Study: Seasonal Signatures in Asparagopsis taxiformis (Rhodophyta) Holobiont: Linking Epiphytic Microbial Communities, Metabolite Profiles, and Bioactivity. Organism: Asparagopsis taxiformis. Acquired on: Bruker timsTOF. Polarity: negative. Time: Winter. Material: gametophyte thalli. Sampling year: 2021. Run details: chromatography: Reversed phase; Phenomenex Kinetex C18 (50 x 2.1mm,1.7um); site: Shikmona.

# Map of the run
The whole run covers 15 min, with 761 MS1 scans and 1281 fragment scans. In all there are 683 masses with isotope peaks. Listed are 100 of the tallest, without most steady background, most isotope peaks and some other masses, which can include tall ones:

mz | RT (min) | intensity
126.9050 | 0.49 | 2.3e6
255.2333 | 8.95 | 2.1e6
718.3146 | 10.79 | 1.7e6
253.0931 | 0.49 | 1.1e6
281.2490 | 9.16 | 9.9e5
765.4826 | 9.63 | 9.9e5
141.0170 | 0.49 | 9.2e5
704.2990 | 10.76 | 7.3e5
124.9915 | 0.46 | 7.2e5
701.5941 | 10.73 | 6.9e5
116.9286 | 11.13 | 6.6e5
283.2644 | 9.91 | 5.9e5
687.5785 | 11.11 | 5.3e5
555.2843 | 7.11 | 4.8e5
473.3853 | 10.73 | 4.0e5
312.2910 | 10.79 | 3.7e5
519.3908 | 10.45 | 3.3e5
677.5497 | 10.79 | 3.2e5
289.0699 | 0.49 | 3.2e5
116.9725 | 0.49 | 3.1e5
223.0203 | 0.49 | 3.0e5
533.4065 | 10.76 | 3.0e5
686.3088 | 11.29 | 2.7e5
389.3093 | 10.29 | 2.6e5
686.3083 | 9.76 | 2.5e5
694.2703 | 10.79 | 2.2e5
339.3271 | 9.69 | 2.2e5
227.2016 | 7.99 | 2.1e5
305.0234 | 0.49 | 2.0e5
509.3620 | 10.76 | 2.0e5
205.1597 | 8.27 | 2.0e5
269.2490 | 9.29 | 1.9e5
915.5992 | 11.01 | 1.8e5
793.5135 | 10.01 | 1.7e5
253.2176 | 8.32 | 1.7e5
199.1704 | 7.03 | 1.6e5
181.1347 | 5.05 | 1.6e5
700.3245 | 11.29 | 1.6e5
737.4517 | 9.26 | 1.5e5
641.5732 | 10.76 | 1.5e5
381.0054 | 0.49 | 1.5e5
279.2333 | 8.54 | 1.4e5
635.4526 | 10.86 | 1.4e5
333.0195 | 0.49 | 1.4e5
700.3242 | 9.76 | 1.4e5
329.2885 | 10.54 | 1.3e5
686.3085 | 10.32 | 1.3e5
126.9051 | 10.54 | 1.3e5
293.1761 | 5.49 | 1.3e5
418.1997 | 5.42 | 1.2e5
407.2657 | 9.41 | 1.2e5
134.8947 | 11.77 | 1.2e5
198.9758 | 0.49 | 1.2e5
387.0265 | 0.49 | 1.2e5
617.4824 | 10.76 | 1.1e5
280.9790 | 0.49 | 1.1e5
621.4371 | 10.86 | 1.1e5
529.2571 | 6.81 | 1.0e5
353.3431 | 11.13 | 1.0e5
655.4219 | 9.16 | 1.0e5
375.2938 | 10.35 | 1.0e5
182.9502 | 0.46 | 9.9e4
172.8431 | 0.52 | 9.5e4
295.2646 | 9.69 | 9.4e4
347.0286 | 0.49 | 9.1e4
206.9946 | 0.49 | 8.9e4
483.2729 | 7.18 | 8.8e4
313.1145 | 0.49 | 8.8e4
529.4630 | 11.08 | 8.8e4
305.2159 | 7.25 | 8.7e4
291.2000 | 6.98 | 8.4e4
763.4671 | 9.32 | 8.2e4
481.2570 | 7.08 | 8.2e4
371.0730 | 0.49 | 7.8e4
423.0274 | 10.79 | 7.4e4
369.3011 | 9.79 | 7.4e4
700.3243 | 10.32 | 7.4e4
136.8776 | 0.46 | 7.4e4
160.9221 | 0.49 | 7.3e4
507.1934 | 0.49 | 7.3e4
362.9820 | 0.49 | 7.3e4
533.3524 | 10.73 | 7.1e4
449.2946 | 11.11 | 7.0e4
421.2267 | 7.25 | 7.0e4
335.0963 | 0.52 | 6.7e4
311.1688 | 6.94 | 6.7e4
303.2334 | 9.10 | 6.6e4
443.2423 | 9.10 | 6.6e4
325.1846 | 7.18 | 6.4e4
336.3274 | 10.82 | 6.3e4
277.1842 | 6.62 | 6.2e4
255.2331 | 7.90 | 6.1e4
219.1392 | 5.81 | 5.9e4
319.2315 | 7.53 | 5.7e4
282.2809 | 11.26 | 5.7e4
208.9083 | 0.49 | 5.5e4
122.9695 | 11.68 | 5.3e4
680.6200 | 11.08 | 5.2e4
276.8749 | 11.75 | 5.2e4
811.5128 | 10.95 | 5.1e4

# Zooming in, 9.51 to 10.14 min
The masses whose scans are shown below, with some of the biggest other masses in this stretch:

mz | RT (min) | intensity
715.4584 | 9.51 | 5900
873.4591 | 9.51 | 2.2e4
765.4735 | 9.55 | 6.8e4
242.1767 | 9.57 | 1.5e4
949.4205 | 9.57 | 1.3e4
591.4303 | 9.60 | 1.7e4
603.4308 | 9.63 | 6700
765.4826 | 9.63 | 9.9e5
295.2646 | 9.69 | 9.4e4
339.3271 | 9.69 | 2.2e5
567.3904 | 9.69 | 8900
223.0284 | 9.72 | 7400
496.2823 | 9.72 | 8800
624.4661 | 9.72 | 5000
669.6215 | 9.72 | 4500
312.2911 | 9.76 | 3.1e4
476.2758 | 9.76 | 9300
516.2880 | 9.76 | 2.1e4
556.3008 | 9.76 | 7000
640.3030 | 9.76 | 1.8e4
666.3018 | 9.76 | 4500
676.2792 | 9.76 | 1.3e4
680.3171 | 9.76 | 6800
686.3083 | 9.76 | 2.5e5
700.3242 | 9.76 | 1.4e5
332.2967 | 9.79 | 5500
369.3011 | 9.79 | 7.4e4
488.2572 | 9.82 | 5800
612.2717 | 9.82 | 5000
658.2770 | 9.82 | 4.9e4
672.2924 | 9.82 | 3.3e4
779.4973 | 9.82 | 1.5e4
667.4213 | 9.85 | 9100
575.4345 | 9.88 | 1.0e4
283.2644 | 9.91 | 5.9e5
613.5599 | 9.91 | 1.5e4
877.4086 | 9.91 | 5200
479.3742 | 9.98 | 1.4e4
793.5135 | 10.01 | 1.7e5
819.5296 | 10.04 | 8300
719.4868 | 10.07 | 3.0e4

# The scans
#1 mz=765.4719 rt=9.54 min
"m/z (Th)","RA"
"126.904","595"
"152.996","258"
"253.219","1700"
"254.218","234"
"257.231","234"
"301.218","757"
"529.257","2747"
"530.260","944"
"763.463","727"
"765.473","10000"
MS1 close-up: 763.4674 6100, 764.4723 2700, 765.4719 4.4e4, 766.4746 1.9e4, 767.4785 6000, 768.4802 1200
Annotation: phosphatidylglycerol (or its isomer BMP); PG 16:1_20:5; C42H71O10P; [M-H]-.
Peak formulas, by exact mass: 152.996 C3H6O5P- | 301.218 C20H29O2- | 529.257 C26H42O9P- | 765.473 C42H70O10P- precursor

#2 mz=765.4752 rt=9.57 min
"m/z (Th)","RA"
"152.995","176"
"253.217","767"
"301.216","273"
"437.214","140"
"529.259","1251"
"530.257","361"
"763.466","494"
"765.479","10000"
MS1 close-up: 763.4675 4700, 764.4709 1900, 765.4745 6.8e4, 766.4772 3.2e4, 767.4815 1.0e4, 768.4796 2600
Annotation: Lipid: PG 16:1_20:5 (C42H71O10P, [M-H]-).
Peak formulas, by exact mass: 253.217 C16H29O2- | 301.216 C20H29O2- | 529.259 C26H42O9P- | 765.479 C42H70O10P- precursor

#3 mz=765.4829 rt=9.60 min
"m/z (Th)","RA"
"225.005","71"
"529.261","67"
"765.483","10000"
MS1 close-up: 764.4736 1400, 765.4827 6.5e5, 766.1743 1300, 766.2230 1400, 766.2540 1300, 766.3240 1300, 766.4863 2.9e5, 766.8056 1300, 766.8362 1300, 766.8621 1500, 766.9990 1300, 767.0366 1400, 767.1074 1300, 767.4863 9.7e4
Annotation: Tentatively the lipid SQDG 30:0 (C39H74O12S, [M-H]-). A better scan would help confirm this.
Peak formulas, by exact mass: 225.005 C9H5O7- | 765.483 C39H73O12S- precursor

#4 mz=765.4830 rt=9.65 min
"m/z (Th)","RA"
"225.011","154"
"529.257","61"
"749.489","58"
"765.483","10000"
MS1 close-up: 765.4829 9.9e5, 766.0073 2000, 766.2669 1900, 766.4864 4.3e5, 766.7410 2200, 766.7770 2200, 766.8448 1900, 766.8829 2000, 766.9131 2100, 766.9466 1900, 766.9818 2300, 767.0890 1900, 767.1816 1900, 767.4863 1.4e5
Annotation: Ion formula probably C39H73O12S-. A better scan would help confirm this.

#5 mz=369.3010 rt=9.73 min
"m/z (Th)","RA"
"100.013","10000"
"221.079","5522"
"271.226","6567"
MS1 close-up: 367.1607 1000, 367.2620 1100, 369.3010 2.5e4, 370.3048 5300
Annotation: Ion formula C22H41O4-; adduct and structure open. A better scan would help confirm this. Much of the strong signal is not assigned to this ion.

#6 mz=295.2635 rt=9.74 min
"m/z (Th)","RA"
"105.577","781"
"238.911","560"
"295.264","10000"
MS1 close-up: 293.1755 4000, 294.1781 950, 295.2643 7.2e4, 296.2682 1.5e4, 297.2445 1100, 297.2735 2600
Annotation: Ion formula C19H35O2-; adduct and structure open. A better scan would help confirm this.

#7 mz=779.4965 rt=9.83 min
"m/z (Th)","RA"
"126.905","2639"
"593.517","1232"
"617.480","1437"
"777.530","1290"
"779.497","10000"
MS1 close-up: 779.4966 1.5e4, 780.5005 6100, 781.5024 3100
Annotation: Ion formula probably C40H75O12S-. A better scan would help confirm this.

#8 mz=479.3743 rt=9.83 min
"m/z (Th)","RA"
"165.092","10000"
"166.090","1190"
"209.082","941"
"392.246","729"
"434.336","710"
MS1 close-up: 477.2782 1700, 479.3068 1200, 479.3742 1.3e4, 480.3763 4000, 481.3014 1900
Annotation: Ion formula probably C29H51O5-.
Peak formulas, by exact mass: 165.092 C10H13O2- | 209.082 C11H13O4-

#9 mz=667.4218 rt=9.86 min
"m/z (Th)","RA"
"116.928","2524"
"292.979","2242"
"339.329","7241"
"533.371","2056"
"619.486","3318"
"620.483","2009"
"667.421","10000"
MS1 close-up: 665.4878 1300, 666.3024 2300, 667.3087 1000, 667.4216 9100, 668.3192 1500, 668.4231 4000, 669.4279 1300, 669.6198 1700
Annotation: Ion formula probably C40H59O8-. A better scan would help confirm this.

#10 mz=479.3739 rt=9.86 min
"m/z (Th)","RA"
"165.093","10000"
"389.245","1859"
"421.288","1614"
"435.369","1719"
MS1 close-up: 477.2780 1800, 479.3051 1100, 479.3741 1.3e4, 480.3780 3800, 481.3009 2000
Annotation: Likely formula C29H52O5 ([M-H]-, ion C29H51O5-). A better scan would help confirm this.
Peak formulas, by exact mass: 165.093 C10H13O2-

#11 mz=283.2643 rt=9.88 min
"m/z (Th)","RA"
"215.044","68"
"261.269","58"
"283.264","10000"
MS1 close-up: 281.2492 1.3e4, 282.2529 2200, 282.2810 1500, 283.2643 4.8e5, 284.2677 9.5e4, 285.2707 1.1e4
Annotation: Ion formula C18H35O2-; adduct and structure open. A better scan would help confirm this.

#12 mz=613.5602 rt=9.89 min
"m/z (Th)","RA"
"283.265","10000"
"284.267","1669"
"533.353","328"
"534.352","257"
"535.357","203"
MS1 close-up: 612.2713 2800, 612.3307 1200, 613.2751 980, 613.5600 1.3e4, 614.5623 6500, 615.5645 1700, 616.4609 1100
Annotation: Tentative formulas, best first: C38H77O3S- 0.10.

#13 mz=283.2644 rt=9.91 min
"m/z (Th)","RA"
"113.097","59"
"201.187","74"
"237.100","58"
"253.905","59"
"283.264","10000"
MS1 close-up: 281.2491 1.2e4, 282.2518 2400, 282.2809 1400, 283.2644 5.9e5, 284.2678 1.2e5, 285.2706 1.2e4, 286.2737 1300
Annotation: Ion formula C18H35O2-; adduct and structure open. A better scan would help confirm this.

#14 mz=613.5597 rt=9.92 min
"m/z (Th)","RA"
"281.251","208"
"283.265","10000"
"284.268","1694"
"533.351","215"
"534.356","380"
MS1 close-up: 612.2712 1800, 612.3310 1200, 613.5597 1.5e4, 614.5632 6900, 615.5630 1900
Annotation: Tentative formulas, best first: C38H77O3S- 0.08.

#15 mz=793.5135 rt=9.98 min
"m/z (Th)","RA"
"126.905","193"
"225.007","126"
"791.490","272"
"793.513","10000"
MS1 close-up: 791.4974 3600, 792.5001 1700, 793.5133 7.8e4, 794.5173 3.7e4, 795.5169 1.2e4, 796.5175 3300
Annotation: Ion formula probably C41H77O12S-. A better scan would help confirm this.

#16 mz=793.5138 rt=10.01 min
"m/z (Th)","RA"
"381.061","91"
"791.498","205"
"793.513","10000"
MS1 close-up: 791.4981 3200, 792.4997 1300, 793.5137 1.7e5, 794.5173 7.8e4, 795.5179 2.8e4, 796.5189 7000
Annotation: Ion formula C41H77O12S-; adduct and structure open. A better scan would help confirm this.

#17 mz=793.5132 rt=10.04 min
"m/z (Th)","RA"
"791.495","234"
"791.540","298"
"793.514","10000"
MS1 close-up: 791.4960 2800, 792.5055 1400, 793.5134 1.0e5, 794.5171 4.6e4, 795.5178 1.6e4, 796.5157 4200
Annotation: Ion formula C41H77O12S-; adduct and structure open. A better scan would help confirm this.

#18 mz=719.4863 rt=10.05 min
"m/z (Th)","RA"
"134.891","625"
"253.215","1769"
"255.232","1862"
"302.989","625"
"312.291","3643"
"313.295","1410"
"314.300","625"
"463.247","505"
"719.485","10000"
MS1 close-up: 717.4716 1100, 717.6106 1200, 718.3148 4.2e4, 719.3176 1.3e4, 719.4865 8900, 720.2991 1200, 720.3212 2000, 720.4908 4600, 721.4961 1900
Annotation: Ion formula C38H72O10P-; adduct and structure open. A better scan would help confirm this. The spectrum may be mixed.

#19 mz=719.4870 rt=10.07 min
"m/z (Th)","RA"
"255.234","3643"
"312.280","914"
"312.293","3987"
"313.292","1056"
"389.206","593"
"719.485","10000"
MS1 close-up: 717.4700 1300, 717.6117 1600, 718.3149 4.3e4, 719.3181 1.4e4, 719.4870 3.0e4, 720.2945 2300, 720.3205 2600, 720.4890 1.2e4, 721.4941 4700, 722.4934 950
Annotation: Ion formula C38H72O10P-; adduct and structure open. A better scan would help confirm this.

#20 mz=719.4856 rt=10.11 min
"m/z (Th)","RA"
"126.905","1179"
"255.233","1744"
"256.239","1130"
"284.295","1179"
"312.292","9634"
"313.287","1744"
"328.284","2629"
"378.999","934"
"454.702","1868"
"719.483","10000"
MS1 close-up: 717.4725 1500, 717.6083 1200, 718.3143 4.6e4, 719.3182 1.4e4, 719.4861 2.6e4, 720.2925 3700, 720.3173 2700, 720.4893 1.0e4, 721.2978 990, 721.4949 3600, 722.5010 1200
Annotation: Ion formula C38H72O10P-; adduct and structure open. A better scan would help confirm this.

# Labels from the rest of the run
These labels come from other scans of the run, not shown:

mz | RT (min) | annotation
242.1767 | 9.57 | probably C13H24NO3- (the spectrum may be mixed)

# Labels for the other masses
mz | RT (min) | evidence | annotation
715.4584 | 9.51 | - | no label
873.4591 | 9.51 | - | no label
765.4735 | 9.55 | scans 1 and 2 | PG 16:1_20:5 or its isomer BMP, C42H71O10P [M-H]-
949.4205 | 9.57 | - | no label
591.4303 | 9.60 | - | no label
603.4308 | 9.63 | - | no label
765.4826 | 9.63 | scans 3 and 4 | tentatively SQDG 30:0, C39H74O12S [M-H]-
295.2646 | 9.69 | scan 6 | probably C19H35O2-
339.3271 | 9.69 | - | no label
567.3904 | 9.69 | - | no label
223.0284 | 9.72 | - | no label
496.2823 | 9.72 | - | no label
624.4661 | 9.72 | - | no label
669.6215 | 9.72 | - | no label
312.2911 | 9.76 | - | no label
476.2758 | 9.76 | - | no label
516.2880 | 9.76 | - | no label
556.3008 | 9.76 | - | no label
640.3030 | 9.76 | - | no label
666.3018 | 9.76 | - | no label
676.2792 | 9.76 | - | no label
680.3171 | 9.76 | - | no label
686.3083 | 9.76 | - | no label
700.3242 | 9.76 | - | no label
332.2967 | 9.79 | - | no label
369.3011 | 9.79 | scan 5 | probably C22H41O4- (the spectrum may be mixed)
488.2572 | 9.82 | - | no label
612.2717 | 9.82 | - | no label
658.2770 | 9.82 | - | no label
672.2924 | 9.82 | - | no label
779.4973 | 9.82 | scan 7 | tentatively C40H75O12S-
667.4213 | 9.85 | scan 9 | tentatively C40H59O8-
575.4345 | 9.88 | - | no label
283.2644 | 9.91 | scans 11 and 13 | probably C18H35O2-
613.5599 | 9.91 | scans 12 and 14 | no label
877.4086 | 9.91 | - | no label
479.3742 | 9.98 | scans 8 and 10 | probably C29H52O5 [M-H]-
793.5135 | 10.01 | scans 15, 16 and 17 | tentatively C41H77O12S-
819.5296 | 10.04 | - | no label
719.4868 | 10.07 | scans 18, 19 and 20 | probably C38H72O10P- (the spectrum may be mixed)